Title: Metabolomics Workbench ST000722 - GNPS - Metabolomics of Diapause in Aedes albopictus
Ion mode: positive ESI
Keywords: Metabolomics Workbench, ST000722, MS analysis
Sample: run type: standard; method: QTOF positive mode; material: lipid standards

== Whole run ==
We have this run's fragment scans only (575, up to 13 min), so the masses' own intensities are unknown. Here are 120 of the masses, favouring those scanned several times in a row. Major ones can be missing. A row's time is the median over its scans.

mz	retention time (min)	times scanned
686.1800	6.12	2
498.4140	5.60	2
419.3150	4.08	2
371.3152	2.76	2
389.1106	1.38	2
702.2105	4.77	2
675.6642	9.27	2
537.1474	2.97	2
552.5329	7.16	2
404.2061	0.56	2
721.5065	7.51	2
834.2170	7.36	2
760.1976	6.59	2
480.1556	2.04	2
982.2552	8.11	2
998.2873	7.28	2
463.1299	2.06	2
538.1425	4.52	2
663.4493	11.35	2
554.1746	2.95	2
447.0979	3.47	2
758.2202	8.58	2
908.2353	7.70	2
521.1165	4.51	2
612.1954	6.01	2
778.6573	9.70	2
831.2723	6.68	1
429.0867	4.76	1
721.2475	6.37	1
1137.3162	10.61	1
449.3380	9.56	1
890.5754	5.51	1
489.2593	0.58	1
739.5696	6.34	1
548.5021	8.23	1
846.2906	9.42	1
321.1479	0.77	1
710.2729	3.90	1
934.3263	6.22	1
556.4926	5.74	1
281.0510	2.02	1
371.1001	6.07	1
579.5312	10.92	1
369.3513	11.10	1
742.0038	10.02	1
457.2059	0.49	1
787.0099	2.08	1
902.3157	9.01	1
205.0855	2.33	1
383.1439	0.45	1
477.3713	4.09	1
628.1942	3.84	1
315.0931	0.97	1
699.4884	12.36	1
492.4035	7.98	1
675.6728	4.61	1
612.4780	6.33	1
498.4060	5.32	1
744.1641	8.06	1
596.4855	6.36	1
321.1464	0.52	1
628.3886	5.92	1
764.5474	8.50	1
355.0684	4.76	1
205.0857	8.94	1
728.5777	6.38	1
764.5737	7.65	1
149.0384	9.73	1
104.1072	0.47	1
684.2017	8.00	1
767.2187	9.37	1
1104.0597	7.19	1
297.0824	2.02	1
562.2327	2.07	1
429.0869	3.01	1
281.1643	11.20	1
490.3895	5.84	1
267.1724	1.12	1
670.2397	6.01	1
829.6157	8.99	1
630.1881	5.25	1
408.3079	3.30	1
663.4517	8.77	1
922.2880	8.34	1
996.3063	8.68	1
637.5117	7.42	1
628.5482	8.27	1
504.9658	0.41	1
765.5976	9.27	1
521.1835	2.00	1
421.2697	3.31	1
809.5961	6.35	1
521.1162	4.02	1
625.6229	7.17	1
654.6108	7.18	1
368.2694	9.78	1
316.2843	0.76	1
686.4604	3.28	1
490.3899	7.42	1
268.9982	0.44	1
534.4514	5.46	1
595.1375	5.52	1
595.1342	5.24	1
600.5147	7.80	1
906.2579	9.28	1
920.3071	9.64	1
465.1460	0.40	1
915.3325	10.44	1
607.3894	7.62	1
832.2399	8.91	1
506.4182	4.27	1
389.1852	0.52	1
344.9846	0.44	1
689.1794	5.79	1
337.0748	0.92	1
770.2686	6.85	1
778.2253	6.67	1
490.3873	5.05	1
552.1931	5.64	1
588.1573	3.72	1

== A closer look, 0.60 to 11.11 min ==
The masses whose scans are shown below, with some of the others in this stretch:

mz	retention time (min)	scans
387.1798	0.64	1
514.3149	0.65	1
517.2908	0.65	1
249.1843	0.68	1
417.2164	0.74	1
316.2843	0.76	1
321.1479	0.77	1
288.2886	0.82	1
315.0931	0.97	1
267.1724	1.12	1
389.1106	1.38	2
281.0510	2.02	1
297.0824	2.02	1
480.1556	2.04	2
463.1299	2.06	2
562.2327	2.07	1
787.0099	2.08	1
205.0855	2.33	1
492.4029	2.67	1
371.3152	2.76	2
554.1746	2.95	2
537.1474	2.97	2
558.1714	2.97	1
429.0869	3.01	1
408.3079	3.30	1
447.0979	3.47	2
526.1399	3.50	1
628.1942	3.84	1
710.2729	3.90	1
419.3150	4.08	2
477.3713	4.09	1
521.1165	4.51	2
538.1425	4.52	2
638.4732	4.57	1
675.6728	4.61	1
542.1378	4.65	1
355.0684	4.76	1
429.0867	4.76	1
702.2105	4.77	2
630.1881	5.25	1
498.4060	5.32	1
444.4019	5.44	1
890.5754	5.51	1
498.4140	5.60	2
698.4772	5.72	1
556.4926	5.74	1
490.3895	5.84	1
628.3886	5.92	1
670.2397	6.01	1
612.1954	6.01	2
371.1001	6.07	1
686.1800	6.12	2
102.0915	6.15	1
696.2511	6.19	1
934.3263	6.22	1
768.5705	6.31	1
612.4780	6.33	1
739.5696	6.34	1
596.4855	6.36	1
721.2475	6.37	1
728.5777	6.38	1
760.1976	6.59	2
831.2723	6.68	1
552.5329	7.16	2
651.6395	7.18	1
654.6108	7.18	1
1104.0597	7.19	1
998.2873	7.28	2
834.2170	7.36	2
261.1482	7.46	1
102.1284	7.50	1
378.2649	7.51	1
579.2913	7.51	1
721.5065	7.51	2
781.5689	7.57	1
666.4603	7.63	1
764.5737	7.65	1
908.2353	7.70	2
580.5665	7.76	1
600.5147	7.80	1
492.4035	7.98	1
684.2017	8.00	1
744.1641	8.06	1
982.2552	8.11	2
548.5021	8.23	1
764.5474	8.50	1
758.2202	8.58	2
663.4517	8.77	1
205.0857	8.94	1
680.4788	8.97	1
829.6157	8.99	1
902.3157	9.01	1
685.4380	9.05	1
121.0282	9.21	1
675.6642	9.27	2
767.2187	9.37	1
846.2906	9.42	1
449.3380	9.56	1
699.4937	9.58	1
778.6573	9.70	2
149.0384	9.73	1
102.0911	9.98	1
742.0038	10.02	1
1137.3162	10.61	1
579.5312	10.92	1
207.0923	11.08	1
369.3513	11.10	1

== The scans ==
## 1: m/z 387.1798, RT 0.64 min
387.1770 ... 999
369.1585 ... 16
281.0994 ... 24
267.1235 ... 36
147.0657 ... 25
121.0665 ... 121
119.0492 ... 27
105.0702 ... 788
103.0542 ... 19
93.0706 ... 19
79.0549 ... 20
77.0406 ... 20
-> C22H27O6+; most likely C22H26O6 as [M+H]+. No structure assigned.
Annotated peaks: 387.1770: C22H27O6+ precursor; 267.1235: C14H19O5+; 105.0702: C8H9+
Ranked candidates for C22H26O6 [M+H]+: Cc1ccc(C2OC3COC(c4ccc(C)cc4)OC3C(C(O)CO)O2)cc1: 0.51; Cc1ccc(C2OCC(C3OC(c4ccc(C)cc4)OC3C(O)CO)O2)cc1: 0.05; Cc1ccc(C2OCC(C(O)C(O)C3COC(c4ccc(C)cc4)O3)O2)cc1: 0.04; something else: 0.40

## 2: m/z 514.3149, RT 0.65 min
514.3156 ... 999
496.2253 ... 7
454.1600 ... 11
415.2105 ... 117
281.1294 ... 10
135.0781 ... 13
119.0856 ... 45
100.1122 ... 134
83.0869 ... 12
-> Low-mass fragments fit 119.0856 C9H11+, 100.1122 C6H14N+. Formula: undetermined. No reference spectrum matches.

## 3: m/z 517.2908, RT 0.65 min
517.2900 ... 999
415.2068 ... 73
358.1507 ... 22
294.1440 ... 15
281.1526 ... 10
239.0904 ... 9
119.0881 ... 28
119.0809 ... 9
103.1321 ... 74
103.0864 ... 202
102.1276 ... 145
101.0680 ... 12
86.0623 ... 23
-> Low-mass fragments fit 103.0864 C4H11N2O+, 102.1276 C6H16N+. Formula: undetermined. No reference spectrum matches.

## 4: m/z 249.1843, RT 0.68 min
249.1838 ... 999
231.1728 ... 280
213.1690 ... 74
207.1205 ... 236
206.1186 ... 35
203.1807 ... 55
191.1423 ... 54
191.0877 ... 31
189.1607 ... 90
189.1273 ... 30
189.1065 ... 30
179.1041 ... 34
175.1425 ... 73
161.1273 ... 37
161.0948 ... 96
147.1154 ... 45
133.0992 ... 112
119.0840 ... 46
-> Ion formula C16H25O2+; adduct and structure open.

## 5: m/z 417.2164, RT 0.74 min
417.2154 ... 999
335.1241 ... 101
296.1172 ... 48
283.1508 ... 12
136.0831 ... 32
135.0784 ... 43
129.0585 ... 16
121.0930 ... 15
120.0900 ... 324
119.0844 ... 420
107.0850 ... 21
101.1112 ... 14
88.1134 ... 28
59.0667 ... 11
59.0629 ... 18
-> Low-mass fragments fit 119.0844 C9H11+, 107.0850 C8H11+. Formula: undetermined. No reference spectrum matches.

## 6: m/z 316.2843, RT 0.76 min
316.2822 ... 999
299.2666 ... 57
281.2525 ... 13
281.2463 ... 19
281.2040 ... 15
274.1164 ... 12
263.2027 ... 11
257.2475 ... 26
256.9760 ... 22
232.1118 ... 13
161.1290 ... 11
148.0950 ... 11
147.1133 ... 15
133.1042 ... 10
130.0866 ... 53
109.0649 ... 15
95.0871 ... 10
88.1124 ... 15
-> Ion formula probably C18H38NO3+.

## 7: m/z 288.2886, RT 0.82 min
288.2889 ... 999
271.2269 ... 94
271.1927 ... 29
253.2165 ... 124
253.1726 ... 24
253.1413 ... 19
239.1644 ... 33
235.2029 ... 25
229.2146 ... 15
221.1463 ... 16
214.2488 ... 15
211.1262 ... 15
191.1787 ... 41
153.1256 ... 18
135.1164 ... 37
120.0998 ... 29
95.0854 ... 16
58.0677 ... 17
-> Precursor loses C3H9N to 229.2146. Formula: undetermined. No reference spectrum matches.

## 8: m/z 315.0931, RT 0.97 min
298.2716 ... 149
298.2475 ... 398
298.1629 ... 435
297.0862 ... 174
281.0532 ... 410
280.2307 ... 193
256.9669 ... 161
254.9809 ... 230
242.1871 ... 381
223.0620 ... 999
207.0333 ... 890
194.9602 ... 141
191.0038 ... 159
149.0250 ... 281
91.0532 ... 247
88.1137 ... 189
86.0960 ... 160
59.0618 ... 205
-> Low-mass fragments fit 91.0532 C7H7+, 86.0960 C5H12N+. Commonly read as 91.0532 (benzyl or tropylium), 86.0960 (leucine or isoleucine immonium), though other structures fit. Formula: undetermined. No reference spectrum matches.

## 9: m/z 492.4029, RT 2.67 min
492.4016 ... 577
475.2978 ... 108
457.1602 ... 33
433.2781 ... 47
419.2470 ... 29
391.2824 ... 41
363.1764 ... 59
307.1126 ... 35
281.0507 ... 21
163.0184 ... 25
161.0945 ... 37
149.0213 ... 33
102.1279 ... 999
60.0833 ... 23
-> Low-mass fragments fit 102.1279 C6H16N+. Tentative formulas, best first: C30H54NO4+ 0.29. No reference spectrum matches.

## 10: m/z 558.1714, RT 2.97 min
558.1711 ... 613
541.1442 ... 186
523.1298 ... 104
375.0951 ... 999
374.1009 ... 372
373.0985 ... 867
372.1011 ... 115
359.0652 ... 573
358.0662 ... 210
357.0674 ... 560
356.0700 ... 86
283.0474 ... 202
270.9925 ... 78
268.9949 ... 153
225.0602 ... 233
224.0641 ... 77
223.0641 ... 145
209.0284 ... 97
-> Precursor loses NH3 to 541.1442. Tentative formulas, best first: C23H32N3O11S+ 0.12. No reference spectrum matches.

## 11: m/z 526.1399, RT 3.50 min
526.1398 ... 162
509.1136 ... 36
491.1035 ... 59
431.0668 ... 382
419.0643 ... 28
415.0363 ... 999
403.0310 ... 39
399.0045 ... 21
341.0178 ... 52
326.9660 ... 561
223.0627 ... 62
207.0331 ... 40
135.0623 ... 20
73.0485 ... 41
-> Reads as siloxane background ion.

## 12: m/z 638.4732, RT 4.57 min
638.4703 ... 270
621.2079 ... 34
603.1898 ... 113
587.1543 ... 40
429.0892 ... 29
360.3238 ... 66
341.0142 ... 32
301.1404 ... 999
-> Tentative formulas, best first: C33H69NO8P+ 0.20. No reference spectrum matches.

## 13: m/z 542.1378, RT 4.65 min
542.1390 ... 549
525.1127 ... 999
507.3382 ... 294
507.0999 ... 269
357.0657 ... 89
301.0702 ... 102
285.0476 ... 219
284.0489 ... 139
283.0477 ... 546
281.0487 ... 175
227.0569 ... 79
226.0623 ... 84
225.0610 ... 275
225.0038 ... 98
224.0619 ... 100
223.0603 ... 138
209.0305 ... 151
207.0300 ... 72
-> Precursor loses NH3 to 525.1127, H2O + NH3 to 507.0999. Tentative formulas, best first: C25H24N3O11+ 0.17. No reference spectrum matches.

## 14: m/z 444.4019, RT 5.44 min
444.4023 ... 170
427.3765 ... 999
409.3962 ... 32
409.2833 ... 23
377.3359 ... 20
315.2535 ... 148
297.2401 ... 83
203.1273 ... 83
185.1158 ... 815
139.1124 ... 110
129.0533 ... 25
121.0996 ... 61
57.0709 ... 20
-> C26H54NO4+; most likely C26H50O4 as [M+NH4]+. No structure assigned. Likely class: Fatty Acyls.
Annotated peaks: 444.4023: C26H54NO4+ precursor; 427.3765: C26H51O4+ (NH3 lost); 315.2535: C18H35O4+; 203.1273: C10H19O4+; 185.1158: C10H17O3+

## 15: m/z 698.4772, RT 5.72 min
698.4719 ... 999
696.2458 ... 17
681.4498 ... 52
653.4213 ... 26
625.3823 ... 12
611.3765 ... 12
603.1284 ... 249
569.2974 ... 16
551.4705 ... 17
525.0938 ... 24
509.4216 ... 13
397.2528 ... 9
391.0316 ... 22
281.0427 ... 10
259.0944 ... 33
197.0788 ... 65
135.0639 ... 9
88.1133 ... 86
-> Precursor loses NH3 to 681.4498, C2H7N to 653.4213. Formula: undetermined. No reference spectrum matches.

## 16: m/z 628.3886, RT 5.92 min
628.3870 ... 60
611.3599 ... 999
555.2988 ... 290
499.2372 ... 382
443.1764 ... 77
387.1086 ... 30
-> Precursor loses NH3 to 611.3599. Tentative formulas, best first: C29H58NO13+ 0.67; C42H50N3O2+ 0.22. The first would be C29H54O13 as [M+NH4]+. Under C29H58NO13+: fragments: 611.3599 C29H55O13+, 555.2988 C25H47O13+, 499.2372 C21H39O13+, 443.1764 C17H31O13+. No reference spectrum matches.

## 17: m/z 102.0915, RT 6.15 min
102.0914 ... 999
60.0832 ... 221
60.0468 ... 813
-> Ion formula probably C5H12NO+.

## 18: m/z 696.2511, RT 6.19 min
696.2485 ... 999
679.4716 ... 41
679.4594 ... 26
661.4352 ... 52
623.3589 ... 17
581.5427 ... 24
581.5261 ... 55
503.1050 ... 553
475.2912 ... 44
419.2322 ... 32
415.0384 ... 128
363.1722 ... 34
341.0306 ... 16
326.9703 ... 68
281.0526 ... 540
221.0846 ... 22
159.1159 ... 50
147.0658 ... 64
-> Reads as siloxane background ion.

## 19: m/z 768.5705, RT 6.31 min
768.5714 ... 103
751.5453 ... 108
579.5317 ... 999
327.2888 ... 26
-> PG 34:0, C40H79O10P, [M+NH4]+; phosphatidylglycerol (or its isomer BMP) by its class-specific fragments. Only the total of carbons and double bonds is known.
Annotated peaks: 768.5714: C40H83NO10P+ precursor; 751.5453: C40H80O10P+ (NH3 lost); 579.5317: C37H71O4+

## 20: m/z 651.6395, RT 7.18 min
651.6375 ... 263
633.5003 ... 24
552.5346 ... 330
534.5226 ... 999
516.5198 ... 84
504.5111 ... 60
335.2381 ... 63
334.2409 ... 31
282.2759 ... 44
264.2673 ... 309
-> [M+NH4]+ of Cer 41:2;O2, C41H79NO3.
Annotated peaks: 651.6375: C41H83N2O3+ precursor; 552.5346: C35H70NO3+ (C6H13N lost); 534.5226: C35H68NO2+; 504.5111: C34H66NO+; 264.2673: C18H34N+

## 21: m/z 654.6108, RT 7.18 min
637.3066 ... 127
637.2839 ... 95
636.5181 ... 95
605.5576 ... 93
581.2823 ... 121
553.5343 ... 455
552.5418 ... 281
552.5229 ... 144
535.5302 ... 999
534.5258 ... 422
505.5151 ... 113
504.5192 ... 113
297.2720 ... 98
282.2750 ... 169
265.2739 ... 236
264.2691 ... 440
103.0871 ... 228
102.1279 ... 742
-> Low-mass fragments fit 103.0871 C4H11N2O+, 102.1279 C6H16N+. Formula: undetermined. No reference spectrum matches.

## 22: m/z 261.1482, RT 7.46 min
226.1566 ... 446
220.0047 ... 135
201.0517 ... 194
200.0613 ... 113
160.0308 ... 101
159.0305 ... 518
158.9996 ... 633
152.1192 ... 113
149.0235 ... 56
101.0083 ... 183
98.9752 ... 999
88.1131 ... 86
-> Ion formula probably C16H21O3+. May be an in-source fragment.

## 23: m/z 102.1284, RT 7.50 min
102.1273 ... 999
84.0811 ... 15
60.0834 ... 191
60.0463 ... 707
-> Ion formula probably C6H16N+.

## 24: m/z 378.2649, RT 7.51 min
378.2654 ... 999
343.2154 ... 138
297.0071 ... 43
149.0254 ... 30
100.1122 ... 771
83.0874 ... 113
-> C22H36NO4+; most likely C22H35NO4 as [M+H]+. No structure assigned.
Annotated peaks: 378.2654: C22H36NO4+ precursor; 100.1122: C6H14N+

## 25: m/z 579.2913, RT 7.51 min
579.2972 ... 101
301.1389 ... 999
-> Ion formula C32H44NaO8+; adduct and structure open.
Annotated peaks: 579.2972: C32H44NaO8+ precursor; 301.1389: C16H22NaO4+

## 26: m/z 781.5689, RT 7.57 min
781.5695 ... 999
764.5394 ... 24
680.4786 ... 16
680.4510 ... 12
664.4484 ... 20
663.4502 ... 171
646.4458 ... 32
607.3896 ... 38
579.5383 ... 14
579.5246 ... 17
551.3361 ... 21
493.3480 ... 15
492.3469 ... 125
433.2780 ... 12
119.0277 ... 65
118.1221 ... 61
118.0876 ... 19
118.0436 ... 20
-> Precursor loses NH3 to 764.5394. Low-mass fragments fit 118.1221 C6H16NO+. Formula: undetermined. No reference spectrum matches.

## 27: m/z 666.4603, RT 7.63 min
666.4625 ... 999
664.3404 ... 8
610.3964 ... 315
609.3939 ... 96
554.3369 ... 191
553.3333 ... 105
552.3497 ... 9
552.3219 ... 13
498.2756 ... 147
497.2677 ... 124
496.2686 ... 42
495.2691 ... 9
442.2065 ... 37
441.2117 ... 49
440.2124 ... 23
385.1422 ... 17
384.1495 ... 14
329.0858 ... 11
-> Precursor loses C4H8 to 610.3964. Tentative formulas, best first: C34H70NO7P2+ 0.26. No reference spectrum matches.

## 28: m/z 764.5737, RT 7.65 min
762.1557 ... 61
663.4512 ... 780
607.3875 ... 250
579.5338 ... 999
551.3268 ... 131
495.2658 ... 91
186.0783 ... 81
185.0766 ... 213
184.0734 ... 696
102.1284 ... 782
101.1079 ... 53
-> Low-mass fragments fit 102.1284 C6H16N+, 101.1079 C5H13N2+. Formula: undetermined. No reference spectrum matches.

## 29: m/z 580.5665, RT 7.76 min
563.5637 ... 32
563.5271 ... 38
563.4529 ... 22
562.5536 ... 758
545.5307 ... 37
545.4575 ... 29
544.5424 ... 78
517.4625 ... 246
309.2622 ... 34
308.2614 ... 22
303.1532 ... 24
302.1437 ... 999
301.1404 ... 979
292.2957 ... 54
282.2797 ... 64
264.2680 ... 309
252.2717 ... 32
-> [M+H]+ of Cer 18:1;O2/19:0, C37H73NO3 (rule-based lipid annotation). Double-bond positions are not determined.
Annotated peaks: 562.5536: C37H72NO2+ (H2O lost); 544.5424: C37H70NO+ (2 H2O lost); 282.2797: C18H36NO+; 264.2680: C18H34N+

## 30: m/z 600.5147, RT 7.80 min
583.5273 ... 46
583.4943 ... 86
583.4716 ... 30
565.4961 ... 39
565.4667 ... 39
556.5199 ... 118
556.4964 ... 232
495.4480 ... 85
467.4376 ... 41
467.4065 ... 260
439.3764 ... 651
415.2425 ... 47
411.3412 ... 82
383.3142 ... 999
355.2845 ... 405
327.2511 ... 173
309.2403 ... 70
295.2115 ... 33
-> Ion formula probably C35H70NO6+.
Annotated peaks: 583.4943: C35H67O6+ (NH3 lost); 467.4065: C29H55O4+; 439.3764: C27H51O4+; 383.3142: C23H43O4+; 355.2845: C21H39O4+; 327.2511: C19H35O4+; 309.2403: C19H33O3+

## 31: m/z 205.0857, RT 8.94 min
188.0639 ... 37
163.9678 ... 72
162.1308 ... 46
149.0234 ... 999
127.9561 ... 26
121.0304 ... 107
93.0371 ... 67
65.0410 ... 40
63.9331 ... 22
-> [M+H-H2O]+ of C12H14O4; probably Monobutyl phthalate, CCCCOC(=O)c1ccccc1C(=O)O or a near isomer.
Annotated peaks: 149.0234: C8H5O3+ (C4H8 lost)
Ranked candidates for C12H14O4 [M+H-H2O]+: Monobutyl phthalate, CCCCOC(=O)c1ccccc1C(=O)O: 0.39; something else: 0.61

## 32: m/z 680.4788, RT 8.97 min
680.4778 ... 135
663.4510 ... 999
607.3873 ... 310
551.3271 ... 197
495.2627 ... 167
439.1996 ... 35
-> [M+NH4]+ of C42H63O4P, probably Tris(2,4-di-tert-butylphenyl)phosphate, CC(C)(C)c1ccc(OP(=O)(Oc2ccc(C(C)(C)C)cc2C(C)(C)C)Oc2ccc(C(C)(C)C)cc2C(C)(C)C)c(C(C)(C)C)c1.
Annotated peaks: 680.4778: C42H67NO4P+ precursor; 663.4510: C42H64O4P+ (NH3 lost); 607.3873: C38H56O4P+ (C4H11N lost); 551.3271: C34H48O4P+; 495.2627: C30H40O4P+
Ranked candidates for C42H63O4P [M+NH4]+: Tris(2,4-di-tert-butylphenyl)phosphate, CC(C)(C)c1ccc(OP(=O)(Oc2ccc(C(C)(C)C)cc2C(C)(C)C)Oc2ccc(C(C)(C)C)cc2C(C)(C)C)c(C(C)(C)C)c1: 0.73; something else: 0.27

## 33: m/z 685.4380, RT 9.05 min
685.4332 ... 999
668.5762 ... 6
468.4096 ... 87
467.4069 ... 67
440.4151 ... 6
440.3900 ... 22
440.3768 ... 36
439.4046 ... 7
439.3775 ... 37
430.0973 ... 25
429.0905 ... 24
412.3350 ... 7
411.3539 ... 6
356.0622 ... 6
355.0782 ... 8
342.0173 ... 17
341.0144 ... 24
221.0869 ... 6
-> Elutes with scan 32, and together they fit one molecule, C42H63O4P, as [M+NH4]+ there and [M+Na]+ here. The ion is then C42H63NaO4P+.

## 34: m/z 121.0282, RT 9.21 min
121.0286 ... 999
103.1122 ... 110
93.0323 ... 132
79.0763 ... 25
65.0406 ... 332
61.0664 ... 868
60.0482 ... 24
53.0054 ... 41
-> Ion formula C7H5O2+; adduct and structure open.

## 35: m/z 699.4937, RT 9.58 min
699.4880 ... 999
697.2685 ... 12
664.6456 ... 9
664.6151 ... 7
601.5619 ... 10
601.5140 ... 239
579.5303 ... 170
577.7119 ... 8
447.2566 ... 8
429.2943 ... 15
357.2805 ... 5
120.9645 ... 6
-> C37H73NaO8P+; most likely C37H73O8P as [M+Na]+. No structure assigned.
Annotated peaks: 699.4880: C37H73NaO8P+ precursor; 601.5140: C37H70NaO4+ (H3PO4 lost); 579.5303: C35H72NaO4+; 429.2943: C20H46O7P+

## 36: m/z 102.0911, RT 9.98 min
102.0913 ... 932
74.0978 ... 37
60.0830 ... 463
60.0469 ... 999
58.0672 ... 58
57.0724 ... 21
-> Ion formula probably C5H12NO+.

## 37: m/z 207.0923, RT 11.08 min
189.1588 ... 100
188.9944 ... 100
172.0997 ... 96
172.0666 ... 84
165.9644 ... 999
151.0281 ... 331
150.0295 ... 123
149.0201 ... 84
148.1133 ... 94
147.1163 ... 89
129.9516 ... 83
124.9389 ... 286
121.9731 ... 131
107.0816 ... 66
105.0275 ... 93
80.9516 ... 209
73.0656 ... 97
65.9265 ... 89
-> Probably not a sample metabolite as such: calcium adduct ion, CaC8H18NONa+.

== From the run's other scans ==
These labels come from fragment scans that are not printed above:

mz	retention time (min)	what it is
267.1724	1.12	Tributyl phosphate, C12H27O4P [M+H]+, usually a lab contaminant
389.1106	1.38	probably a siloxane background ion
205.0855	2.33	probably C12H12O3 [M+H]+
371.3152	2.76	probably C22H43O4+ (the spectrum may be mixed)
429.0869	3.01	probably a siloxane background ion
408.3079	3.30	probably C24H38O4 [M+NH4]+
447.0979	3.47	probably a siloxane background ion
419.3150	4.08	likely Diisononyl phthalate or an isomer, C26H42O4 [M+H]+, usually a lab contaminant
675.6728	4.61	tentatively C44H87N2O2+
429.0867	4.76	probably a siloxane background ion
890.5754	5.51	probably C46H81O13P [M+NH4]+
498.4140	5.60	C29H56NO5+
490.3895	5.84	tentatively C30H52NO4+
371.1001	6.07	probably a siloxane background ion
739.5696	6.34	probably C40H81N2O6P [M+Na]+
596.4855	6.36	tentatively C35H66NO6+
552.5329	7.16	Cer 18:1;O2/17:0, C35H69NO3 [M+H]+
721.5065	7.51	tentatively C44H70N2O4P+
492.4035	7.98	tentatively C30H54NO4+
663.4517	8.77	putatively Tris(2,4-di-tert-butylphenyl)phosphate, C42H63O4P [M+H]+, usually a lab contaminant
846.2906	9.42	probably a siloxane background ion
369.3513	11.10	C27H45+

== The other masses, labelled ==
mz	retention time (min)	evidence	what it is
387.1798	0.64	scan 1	probably C22H26O6 [M+H]+
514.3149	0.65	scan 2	unassigned
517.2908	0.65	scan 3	unassigned
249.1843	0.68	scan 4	probably C16H25O2+
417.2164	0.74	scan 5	unassigned
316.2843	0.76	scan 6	tentatively C18H38NO3+
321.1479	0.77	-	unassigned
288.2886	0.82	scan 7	unassigned
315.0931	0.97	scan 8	unassigned
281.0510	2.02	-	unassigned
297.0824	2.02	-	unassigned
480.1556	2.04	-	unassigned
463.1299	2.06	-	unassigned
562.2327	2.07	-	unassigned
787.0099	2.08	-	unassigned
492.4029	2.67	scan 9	unassigned
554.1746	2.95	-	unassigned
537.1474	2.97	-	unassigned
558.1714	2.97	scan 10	unassigned
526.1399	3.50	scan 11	probably a siloxane background ion
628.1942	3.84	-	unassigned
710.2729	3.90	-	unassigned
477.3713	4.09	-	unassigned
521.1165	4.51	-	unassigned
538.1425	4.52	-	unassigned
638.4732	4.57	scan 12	unassigned
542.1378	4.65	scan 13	unassigned
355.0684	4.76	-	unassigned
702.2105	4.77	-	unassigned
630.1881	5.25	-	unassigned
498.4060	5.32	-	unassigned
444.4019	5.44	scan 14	probably C26H50O4 [M+NH4]+
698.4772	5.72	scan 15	unassigned
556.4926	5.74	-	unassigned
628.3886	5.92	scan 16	unassigned
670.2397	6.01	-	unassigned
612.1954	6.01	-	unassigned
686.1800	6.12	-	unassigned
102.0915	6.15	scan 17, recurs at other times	tentatively C5H12NO+ (perhaps background, or a peak's tail)
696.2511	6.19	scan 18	probably a siloxane background ion
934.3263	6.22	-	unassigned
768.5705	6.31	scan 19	PG 34:0 or its isomer BMP, C40H79O10P [M+NH4]+
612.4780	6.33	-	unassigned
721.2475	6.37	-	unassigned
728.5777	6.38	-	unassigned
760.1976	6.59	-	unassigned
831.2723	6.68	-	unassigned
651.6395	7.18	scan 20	Cer 41:2;O2, C41H79NO3 [M+NH4]+
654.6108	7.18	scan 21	unassigned
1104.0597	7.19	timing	probably [2M+H]+ of the molecule that gives 552.5329 (Cer 18:1;O2/17:0)
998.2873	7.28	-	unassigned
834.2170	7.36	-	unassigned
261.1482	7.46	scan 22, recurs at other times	tentatively C16H21O3+ (perhaps background, or a peak's tail)
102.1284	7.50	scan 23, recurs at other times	tentatively C6H16N+ (perhaps background, or a peak's tail)
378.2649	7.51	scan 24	probably C22H35NO4 [M+H]+
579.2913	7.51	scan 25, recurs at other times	C32H44NaO8+ (perhaps background, or a peak's tail)
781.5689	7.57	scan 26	unassigned
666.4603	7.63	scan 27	unassigned
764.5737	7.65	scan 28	unassigned
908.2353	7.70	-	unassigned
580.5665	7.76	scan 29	Cer 18:1;O2/19:0, C37H73NO3 [M+H]+
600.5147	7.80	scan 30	tentatively C35H70NO6+
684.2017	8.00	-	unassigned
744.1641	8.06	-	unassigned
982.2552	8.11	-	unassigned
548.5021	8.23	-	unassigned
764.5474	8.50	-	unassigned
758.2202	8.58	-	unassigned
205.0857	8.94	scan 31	likely Monobutyl phthalate or an isomer, C12H14O4 [M+H-H2O]+, usually a lab contaminant
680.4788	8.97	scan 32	likely Tris(2,4-di-tert-butylphenyl)phosphate, C42H63O4P [M+NH4]+, usually a lab contaminant
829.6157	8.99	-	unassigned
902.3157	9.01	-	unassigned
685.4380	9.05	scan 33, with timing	probably [M+Na]+ of the molecule that gives 680.4788 (likely Tris(2,4-di-tert-butylphenyl)phosphate), usually a lab contaminant
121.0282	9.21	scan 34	probably C7H5O2+
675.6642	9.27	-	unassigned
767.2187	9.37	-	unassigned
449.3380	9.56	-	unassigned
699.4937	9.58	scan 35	probably C37H73O8P [M+Na]+
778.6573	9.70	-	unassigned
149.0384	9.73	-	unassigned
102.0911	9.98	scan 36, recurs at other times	tentatively C5H12NO+ (perhaps background, or a peak's tail)
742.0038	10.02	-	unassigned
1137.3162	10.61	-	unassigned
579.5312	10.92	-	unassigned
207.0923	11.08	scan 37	probably a calcium adduct ion

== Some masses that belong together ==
- At 7.16 min, 2 masses probably come from one molecule, Cer 18:1;O2/17:0 (C35H69NO3): 552.5329 [M+H]+ and 1104.0597 [2M+H]+.
- At 8.97 min, 2 masses probably come from one molecule, likely Tris(2,4-di-tert-butylphenyl)phosphate (C42H63O4P), usually a lab contaminant: 680.4788 [M+NH4]+ and 685.4380 [M+Na]+.